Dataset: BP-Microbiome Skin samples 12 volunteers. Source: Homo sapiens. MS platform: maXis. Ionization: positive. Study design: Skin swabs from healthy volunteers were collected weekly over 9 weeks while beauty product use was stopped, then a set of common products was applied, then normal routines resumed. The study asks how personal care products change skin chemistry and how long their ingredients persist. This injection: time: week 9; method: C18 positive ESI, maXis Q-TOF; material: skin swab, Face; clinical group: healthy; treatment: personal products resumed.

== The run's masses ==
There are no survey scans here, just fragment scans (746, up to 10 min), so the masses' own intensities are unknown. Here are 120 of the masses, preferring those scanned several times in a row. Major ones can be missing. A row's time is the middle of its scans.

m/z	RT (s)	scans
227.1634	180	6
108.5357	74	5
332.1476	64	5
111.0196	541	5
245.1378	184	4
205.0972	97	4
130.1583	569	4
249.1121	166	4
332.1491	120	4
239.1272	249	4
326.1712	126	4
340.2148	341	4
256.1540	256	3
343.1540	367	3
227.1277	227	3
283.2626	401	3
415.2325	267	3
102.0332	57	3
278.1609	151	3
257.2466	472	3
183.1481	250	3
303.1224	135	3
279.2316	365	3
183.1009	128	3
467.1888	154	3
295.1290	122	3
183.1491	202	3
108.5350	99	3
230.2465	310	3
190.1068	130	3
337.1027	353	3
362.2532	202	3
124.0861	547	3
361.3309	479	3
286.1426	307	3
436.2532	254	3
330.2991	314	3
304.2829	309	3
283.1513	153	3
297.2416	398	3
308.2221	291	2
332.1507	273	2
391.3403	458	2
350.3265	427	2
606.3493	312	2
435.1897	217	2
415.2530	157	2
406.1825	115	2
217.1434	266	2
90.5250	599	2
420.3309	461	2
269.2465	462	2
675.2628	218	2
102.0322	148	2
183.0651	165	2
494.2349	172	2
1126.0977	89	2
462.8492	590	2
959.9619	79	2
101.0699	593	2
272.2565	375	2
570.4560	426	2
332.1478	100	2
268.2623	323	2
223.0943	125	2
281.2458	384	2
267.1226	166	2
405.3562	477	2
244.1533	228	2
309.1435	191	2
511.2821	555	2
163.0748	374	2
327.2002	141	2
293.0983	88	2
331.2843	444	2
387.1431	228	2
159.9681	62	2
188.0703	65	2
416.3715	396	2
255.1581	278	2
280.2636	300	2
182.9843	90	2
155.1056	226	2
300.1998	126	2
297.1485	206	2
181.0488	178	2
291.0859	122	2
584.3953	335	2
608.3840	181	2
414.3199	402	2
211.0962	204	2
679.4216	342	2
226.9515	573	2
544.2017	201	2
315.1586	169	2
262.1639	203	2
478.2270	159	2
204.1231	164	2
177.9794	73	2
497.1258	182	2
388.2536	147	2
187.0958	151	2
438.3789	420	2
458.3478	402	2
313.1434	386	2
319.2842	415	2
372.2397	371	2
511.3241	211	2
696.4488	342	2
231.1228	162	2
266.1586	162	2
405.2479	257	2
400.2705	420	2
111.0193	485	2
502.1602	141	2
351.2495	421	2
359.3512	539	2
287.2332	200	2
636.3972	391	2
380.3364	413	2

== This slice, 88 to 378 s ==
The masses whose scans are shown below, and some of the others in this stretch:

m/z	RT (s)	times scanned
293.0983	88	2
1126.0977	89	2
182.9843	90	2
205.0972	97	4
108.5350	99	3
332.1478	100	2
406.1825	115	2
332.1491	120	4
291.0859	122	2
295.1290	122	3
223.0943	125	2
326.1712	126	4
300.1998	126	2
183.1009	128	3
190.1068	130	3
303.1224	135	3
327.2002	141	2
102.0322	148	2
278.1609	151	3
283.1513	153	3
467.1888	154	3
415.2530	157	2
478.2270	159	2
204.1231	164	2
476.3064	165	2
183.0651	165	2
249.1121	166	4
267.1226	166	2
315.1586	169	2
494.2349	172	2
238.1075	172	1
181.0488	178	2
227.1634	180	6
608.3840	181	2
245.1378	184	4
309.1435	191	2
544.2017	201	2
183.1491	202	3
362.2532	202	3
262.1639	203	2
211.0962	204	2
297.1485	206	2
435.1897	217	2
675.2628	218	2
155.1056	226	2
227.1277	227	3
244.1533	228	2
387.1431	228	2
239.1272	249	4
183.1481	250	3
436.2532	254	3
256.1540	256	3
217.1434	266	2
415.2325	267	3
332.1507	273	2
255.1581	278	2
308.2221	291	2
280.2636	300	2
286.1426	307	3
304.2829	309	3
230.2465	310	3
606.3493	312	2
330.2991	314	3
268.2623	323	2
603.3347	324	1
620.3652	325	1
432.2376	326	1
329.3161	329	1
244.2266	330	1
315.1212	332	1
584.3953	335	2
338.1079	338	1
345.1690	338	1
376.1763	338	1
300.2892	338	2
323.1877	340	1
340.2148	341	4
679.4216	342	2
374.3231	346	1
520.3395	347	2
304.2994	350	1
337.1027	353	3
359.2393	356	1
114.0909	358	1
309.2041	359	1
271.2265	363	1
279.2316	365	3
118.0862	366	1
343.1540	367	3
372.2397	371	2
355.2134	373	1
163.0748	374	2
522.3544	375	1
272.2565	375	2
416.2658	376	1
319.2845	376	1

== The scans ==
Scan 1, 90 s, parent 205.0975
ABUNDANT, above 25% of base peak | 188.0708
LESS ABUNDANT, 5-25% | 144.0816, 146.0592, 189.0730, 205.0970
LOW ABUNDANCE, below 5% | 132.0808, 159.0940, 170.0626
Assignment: Neutral formula C11H12N2O2 ([M+H]+); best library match Tryptophan, SMILES C(c1c[nH]c2ccccc12)C(N)C(=O)O. Ambiguous: O=C(O)CNCc1c[nH]c2ccccc12 fits too. Belongs to Organoheterocyclic compounds / Indoles and derivatives.
Fragment ions:
m/z 132.0808 C9H10N+
m/z 144.0816 C10H10N+
m/z 146.0592 C9H8NO+
m/z 188.0708 C11H10NO2+
m/z 205.0970 C11H13N2O2+ (precursor)

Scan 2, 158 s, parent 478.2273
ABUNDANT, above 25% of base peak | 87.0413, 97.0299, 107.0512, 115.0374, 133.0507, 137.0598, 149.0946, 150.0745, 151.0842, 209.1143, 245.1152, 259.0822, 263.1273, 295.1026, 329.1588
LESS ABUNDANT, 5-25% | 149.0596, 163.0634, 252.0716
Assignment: The ion is C21H36NO11+. (p = 0.98).
Fragment ions:
m/z 115.0374 C5H7O3+
m/z 133.0507 C5H9O4+
m/z 137.0598 C8H9O2+
m/z 149.0596 C9H9O2+
m/z 149.0946 C10H13O+
m/z 150.0745 C5H12NO4+
m/z 245.1152 C15H17O3+
m/z 252.0716 C8H14NO8+
m/z 259.0822 C11H15O7+
m/z 295.1026 C11H19O9+
m/z 329.1588 C16H25O7+

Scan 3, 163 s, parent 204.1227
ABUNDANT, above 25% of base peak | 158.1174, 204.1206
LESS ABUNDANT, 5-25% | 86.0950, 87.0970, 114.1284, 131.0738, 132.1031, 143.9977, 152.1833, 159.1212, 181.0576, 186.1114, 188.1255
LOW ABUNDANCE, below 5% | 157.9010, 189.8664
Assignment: The ion is C9H18NO4+. (p = 0.92).
Fragment ions:
m/z 86.0950 C5H12N+
m/z 114.1284 C7H16N+
m/z 132.1031 C6H14NO2+
m/z 158.1174 C8H16NO2+
m/z 186.1114 C9H16NO3+
m/z 204.1206 C9H18NO4+ (precursor)

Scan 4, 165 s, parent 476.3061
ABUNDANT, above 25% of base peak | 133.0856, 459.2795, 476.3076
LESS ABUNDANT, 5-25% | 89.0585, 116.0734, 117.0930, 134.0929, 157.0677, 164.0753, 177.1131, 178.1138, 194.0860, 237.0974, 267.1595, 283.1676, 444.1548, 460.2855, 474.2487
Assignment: C20H42O11, seen as [M+NH4]+; assigned to decaethylene glycol, OCCOCCOCCOCCOCCOCCOCCOCCOCCOCCO. (p = 1.00).
Fragment ions:
m/z 89.0585 C4H9O2+ (*CCOCCO)
m/z 133.0856 C6H13O3+ (*CCOCCOCCO)
m/z 177.1131 C8H17O4+ (*CCOCCOCCOCCO)
m/z 237.0974 C9H17O7+
m/z 459.2795 C20H43O11+
m/z 476.3076 C20H46NO11+ (precursor)
Chance of each structure for C20H42O11 [M+NH4]+:
decaethylene glycol, OCCOCCOCCOCCOCCOCCOCCOCCOCCOCCO, p=100%
none of these, p=0%

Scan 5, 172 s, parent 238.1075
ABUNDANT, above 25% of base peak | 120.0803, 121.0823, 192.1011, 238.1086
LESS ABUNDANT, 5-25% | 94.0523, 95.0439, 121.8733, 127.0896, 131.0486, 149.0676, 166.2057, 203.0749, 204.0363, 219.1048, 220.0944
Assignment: C12H16NO4+; most likely C12H15NO4 as [M+H]+. No structure assigned. (p = 0.98).
Fragment ions:
m/z 120.0803 C8H10N+
m/z 131.0486 C9H7O+
m/z 192.1011 C11H14NO2+
m/z 238.1086 C12H16NO4+ (precursor)
Chance of each structure for C12H15NO4 [M+H]+:
N-lactoyl-phenylalanine, CC(O)C(=O)NC(Cc1ccccc1)C(=O)O, p=42%
2-[(2-methoxyacetyl)amino]-3-phenylpropanoic acid, COCC(=O)NC(Cc1ccccc1)C(=O)O, p=8%
none of these, p=50%

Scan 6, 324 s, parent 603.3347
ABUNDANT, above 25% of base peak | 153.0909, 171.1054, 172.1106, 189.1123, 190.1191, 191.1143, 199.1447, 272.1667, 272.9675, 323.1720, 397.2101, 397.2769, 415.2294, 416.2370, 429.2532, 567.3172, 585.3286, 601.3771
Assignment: Best ion formula, uncertain: C30H51O12+. This scan alone may not settle the call.

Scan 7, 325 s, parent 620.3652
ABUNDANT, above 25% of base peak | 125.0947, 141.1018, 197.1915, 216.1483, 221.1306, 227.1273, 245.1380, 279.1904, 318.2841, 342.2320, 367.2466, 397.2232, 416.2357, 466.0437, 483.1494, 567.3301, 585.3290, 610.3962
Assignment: The ion is C30H54NO12+. This scan alone may not settle the call.

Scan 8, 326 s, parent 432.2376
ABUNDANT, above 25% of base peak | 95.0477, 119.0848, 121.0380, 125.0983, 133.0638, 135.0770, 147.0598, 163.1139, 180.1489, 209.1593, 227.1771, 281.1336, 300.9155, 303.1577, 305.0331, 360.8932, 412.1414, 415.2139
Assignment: The ion is C24H34NO6+. This scan alone may not settle the call. Much of the strong signal is not assigned to this ion.

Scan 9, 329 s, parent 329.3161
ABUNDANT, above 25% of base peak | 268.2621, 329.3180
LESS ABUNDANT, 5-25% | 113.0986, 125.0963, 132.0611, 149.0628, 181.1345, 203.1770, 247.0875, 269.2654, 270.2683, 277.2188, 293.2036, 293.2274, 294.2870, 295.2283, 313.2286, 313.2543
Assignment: Best ion formula, uncertain: C19H41N2O2+. (p = 0.81).
Fragment ions:
m/z 125.0963 C8H13O+
m/z 203.1770 C10H23N2O2+
m/z 268.2621 C17H34NO+
m/z 329.3180 C19H41N2O2+ (precursor)
Chance of each structure for C19H40N2O2 [M+H]+:
N,N-dimethyl-3-(tetradecanoylamino)propan-1-amine oxide, CCCCCCCCCCCCCC(=O)NCCC[N+](C)(C)[O-], p=11%
none of these, p=89%

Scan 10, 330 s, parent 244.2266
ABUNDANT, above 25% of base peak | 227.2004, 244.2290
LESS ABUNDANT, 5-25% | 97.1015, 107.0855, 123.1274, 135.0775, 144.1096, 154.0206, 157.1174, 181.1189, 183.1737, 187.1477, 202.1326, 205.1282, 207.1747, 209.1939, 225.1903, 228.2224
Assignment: Best ion formula, uncertain: C14H30NO2+. Much of the strong signal is not assigned to this ion.

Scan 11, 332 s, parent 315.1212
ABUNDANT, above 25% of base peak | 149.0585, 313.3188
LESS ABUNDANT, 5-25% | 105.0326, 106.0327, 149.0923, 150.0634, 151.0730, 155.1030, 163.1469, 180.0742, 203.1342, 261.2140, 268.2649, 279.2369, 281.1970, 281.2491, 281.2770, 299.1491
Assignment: [M+H]+ of C18H18O5; a weak lead is Diethylene glycol dibenzoate, O=C(OCCOCCOC(=O)c1ccccc1)c1ccccc1 or something close to it. Much of the strong signal is not assigned to this ion.

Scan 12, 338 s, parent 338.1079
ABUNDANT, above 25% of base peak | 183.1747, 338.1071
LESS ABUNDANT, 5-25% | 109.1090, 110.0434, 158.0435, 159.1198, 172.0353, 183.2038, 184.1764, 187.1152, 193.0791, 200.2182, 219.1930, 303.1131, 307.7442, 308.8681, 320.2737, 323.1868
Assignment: Neutral losses: C6H12O6 to 158.0435.

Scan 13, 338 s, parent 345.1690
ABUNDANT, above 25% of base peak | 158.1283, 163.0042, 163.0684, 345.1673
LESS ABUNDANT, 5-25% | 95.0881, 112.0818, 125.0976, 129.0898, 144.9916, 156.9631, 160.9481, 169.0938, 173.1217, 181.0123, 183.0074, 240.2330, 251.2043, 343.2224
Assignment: Best ion formula, uncertain: C15H30NaO5S+. Another ion of the same compound would help confirm this. Much of the strong signal is not assigned to this ion.

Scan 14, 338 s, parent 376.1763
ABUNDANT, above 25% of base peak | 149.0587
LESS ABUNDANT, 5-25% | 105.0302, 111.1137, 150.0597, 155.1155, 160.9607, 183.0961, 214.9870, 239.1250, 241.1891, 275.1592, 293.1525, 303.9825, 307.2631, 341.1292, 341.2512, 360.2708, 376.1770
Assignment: Best ion formula, uncertain: C20H26NO6+. Much of the strong signal is not assigned to this ion.

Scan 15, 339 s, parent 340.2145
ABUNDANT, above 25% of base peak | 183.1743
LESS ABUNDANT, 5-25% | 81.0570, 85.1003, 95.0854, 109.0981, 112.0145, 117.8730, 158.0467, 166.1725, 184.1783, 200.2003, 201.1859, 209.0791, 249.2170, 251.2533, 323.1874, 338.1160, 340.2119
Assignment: Best ion formula, uncertain: C15H34NO5S+. (p = 0.57).
Fragment ions:
m/z 85.1003 C6H13+
m/z 95.0854 C7H11+
m/z 183.1743 C12H23O+
m/z 200.2003 C12H26NO+
m/z 201.1859 C12H25O2+
m/z 323.1874 C15H31O5S+
m/z 340.2119 C15H34NO5S+ (precursor)
Chance of each structure for C15H30O5S [M+NH4]+:
2-dodecanoyloxypropane-1-sulfonic acid, CCCCCCCCCCCC(=O)OC(C)CS(=O)(=O)O, p=38%
1-dodecanoyloxypropane-2-sulfonic acid, CCCCCCCCCCCC(=O)OCC(C)S(=O)(=O)O, p=4%
none of these, p=58%

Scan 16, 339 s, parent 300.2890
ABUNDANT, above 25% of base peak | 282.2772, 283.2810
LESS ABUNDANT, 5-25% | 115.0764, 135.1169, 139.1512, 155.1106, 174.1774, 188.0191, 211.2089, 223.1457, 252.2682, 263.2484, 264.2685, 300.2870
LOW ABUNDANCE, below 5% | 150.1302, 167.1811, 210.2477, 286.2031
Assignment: C18H38NO2+; most likely C18H37NO2 as [M+H]+. No structure assigned. (p = 0.90).
Fragment ions:
m/z 115.0764 C6H11O2+
m/z 135.1169 C10H15+
m/z 252.2682 C17H34N+
m/z 264.2685 C18H34N+
m/z 282.2772 C18H36NO+
m/z 300.2870 C18H38NO2+ (precursor)

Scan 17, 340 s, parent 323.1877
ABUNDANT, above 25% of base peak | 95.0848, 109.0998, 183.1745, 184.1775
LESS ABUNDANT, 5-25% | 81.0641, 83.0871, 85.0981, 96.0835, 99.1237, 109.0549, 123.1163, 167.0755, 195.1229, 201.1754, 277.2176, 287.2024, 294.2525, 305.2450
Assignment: The ion is C15H31O5S+. This scan alone may not settle the call.

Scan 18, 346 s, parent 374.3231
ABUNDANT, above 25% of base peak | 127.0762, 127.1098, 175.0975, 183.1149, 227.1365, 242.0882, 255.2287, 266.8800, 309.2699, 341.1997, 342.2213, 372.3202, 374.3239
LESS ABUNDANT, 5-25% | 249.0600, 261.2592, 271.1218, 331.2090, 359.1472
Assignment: Best ion formula, uncertain: C21H44NO4+. This scan alone may not settle the call. Much of the strong signal is not assigned to this ion.

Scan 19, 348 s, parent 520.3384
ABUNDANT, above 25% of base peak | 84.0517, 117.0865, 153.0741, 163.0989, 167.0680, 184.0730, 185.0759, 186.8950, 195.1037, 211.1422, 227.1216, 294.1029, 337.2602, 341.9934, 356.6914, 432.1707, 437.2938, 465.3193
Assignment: Best ion formula, uncertain: C26H51NO7P+. This scan alone may not settle the call. Much of the strong signal is not assigned to this ion.

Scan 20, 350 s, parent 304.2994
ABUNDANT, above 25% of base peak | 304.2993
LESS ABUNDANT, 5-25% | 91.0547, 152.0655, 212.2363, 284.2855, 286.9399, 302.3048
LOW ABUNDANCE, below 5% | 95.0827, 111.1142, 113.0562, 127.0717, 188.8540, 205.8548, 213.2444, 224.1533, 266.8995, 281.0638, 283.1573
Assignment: Best ion formula, uncertain: C21H38N+.

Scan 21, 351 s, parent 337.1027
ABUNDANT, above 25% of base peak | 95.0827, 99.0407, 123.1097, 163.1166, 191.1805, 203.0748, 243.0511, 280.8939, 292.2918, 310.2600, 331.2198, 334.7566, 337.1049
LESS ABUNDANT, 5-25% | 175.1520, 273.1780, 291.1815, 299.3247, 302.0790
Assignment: Best ion formula, uncertain: C18H18NaO5+. Another ion of the same compound would help confirm this. Much of the strong signal is not assigned to this ion.

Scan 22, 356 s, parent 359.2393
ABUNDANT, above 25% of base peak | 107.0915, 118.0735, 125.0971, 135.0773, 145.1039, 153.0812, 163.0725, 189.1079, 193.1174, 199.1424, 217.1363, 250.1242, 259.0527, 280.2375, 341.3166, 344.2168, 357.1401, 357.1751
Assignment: Small ions: 125.0971 C8H13O+.

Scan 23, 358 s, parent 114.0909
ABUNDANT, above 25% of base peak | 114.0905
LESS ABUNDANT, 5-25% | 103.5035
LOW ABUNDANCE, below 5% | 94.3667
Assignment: Best ion formula, uncertain: C6H12NO+. This scan alone may not settle the call.

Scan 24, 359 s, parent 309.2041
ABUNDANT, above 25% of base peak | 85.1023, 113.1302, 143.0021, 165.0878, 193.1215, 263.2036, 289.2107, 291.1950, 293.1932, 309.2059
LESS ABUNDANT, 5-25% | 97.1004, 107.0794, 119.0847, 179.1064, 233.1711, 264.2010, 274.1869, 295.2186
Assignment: Best ion formula, uncertain: C18H29O4+. This scan alone may not settle the call. Much of the strong signal is not assigned to this ion.

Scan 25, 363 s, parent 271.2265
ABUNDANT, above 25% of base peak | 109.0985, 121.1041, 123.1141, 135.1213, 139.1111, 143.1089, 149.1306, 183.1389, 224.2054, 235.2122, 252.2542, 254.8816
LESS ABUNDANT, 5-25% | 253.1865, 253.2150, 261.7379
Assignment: Best ion formula, uncertain: C16H31O3+. This scan alone may not settle the call. Much of the strong signal is not assigned to this ion.

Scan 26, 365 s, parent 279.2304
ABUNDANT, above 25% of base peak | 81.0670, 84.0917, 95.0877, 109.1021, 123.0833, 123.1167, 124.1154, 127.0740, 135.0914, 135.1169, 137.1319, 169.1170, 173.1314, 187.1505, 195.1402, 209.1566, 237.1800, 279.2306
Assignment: Small ions: 135.1169 C10H15+, 123.1167 C9H15+, 109.1021 C8H13+.

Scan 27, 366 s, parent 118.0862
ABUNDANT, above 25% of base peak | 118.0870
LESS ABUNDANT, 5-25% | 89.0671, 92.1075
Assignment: Best ion formula, uncertain: C5H12NO2+. This scan alone may not settle the call.

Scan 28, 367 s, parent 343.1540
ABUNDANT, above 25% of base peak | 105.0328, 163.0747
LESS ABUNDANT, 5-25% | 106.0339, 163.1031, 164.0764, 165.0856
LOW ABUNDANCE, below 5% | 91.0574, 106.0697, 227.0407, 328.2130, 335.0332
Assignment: Tentatively Di(propylene glycol) dibenzoate, CC(COCC(C)OC(=O)c1ccccc1)OC(=O)c1ccccc1 (C20H22O5, [M+H]+). This scan alone may not settle the call. (p = 0.56).
Fragment ions:
m/z 105.0328 C7H5O+
m/z 163.0747 C10H11O2+
Chance of each structure for C20H22O5 [M+H]+:
Di(propylene glycol) dibenzoate, CC(COCC(C)OC(=O)c1ccccc1)OC(=O)c1ccccc1, p=56%
2-(2-benzoyloxypropoxy)propyl benzoate, CC(COC(=O)c1ccccc1)OCC(C)OC(=O)c1ccccc1, p=7%
3-(3-benzoyloxypropoxy)propyl benzoate, O=C(OCCCOCCCOC(=O)c1ccccc1)c1ccccc1, p=5%
none of these, p=32%

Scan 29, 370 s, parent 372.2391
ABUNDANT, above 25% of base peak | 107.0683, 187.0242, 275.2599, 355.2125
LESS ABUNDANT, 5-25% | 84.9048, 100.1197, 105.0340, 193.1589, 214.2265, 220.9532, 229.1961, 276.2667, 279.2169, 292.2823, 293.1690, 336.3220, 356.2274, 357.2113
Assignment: The ion is C16H38NO6S+. This scan alone may not settle the call.

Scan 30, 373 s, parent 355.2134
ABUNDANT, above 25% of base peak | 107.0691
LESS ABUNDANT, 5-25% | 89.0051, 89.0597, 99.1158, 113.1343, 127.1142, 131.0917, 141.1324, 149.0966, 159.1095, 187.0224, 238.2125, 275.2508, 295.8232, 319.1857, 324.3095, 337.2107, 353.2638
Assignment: Best ion formula, uncertain: C16H35O6S+. This scan alone may not settle the call.

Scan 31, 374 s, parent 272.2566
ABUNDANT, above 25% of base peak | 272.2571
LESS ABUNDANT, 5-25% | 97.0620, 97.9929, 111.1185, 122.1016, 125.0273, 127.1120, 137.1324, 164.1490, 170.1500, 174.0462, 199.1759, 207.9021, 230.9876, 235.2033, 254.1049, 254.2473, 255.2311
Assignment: Best ion formula, uncertain: C16H34NO2+.

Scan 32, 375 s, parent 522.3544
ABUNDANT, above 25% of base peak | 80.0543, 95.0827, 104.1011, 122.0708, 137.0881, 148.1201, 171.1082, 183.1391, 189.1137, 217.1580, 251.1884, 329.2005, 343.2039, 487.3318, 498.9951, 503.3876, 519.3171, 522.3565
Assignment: Best ion formula, uncertain: C26H53NO7P+. This scan alone may not settle the call. Much of the strong signal is not assigned to this ion.

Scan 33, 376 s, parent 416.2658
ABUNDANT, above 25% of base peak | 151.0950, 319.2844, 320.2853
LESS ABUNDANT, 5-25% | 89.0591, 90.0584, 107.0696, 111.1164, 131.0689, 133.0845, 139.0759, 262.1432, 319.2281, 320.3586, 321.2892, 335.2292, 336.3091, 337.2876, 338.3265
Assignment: [M+NH4]+ of C18H38O7S; a weak lead is 2-[2-(2-dodecoxyethoxy)ethoxy]ethyl hydrogen sulfate, CCCCCCCCCCCCOCCOCCOCCOS(=O)(=O)O or something close to it. This scan alone may not settle the call. (p = 0.58).
Fragment ions:
m/z 89.0591 C4H9O2+
m/z 107.0696 C4H11O3+
m/z 111.1164 C8H15+
m/z 131.0689 C6H11O3+
m/z 133.0845 C6H13O3+
m/z 139.0759 C8H11O2+
m/z 151.0950 C6H15O4+
m/z 319.2281 C17H35O3S+
m/z 319.2844 C18H39O4+

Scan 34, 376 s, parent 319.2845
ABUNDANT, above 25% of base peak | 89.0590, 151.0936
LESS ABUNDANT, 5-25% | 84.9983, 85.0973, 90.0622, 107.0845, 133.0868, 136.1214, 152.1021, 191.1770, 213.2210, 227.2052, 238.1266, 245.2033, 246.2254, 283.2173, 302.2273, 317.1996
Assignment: C18H39O4+; most likely C18H38O4 as [M+H]+. No structure assigned. Much of the strong signal is not assigned to this ion.

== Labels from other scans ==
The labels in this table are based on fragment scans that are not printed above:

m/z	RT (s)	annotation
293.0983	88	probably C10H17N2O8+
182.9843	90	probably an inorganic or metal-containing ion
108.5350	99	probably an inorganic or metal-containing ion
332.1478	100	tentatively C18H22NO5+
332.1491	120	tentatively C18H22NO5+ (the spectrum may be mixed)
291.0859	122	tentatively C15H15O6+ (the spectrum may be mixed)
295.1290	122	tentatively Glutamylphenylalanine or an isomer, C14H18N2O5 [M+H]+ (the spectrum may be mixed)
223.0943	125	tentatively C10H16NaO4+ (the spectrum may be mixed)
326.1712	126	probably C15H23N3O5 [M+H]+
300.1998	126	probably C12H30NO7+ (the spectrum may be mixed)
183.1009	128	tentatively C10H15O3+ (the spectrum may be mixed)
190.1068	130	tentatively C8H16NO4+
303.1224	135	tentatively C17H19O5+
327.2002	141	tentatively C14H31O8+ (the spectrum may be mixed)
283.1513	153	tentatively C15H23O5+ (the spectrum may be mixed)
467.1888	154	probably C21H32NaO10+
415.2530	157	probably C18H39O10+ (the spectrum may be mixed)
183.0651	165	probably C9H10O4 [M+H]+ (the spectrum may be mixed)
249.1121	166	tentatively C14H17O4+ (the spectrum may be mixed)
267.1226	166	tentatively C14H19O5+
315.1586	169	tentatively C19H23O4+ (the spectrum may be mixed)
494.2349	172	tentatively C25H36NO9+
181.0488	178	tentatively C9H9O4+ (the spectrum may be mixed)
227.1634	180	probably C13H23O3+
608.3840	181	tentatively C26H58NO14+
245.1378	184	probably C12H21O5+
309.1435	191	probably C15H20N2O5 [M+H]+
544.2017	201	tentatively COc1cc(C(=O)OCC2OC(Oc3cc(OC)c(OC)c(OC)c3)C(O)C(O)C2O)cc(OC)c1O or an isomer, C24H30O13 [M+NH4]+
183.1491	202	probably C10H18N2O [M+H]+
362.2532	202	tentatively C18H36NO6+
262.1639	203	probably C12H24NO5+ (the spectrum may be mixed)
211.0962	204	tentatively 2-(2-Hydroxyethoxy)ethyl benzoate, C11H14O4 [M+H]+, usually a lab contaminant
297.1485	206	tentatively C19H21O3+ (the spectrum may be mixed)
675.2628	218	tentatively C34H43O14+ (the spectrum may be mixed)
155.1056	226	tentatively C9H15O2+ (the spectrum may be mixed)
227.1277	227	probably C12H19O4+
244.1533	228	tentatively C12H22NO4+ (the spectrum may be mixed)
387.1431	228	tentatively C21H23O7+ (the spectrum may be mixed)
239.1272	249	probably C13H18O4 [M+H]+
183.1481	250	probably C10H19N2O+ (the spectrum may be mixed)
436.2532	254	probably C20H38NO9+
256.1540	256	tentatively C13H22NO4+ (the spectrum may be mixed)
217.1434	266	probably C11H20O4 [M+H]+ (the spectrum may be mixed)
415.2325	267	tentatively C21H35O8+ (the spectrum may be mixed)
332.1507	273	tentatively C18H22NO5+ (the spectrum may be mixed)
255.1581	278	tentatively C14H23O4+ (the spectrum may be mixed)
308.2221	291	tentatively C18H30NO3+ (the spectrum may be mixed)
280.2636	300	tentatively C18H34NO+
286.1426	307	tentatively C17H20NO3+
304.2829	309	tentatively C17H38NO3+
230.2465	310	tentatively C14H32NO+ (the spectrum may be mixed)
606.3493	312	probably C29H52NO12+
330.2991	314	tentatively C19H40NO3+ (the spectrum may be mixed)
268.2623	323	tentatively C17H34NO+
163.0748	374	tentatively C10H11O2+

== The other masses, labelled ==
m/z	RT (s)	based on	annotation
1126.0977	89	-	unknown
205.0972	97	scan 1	putatively Tryptophan or an isomer, C11H12N2O2 [M+H]+
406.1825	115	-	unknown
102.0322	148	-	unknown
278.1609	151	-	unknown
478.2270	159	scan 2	C21H36NO11+
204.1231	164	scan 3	C9H18NO4+
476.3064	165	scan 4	decaethylene glycol, C20H42O11 [M+NH4]+, usually a lab contaminant
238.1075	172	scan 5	probably C12H15NO4 [M+H]+
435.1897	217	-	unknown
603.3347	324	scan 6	tentatively C30H51O12+
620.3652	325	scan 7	probably C30H54NO12+
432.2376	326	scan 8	probably C24H34NO6+ (the spectrum may be mixed)
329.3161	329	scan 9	tentatively C19H41N2O2+
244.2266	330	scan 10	tentatively C14H30NO2+ (the spectrum may be mixed)
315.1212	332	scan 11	tentatively Diethylene glycol dibenzoate or an isomer, C18H18O5 [M+H]+ (the spectrum may be mixed), usually a lab contaminant
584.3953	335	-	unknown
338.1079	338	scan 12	unknown
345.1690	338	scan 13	tentatively C15H30NaO5S+ (the spectrum may be mixed)
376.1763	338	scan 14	tentatively C20H26NO6+ (the spectrum may be mixed)
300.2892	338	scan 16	probably C18H37NO2 [M+H]+
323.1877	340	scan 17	probably C15H31O5S+
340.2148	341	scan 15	tentatively C15H34NO5S+
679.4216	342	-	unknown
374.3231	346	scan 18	tentatively C21H44NO4+ (the spectrum may be mixed)
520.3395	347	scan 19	tentatively C26H51NO7P+ (the spectrum may be mixed)
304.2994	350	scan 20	tentatively C21H38N+
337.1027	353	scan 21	tentatively C18H18NaO5+ (the spectrum may be mixed)
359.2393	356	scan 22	unknown
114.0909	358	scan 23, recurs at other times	tentatively C6H12NO+ (perhaps background, or a peak's tail)
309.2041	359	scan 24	tentatively C18H29O4+ (the spectrum may be mixed)
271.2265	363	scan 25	tentatively C16H31O3+ (the spectrum may be mixed)
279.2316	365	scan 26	unknown
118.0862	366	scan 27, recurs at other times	tentatively C5H12NO2+ (perhaps background, or a peak's tail)
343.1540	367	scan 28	tentatively Di(propylene glycol) dibenzoate, C20H22O5 [M+H]+, usually a lab contaminant
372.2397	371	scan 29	probably C16H38NO6S+
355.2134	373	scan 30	tentatively C16H35O6S+
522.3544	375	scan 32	tentatively C26H53NO7P+ (the spectrum may be mixed)
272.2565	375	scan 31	tentatively C16H34NO2+
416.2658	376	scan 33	tentatively 2-[2-(2-dodecoxyethoxy)ethoxy]ethyl hydrogen sulfate or an isomer, C18H38O7S [M+NH4]+, usually a lab contaminant
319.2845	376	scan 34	probably C18H38O4 [M+H]+ (the spectrum may be mixed)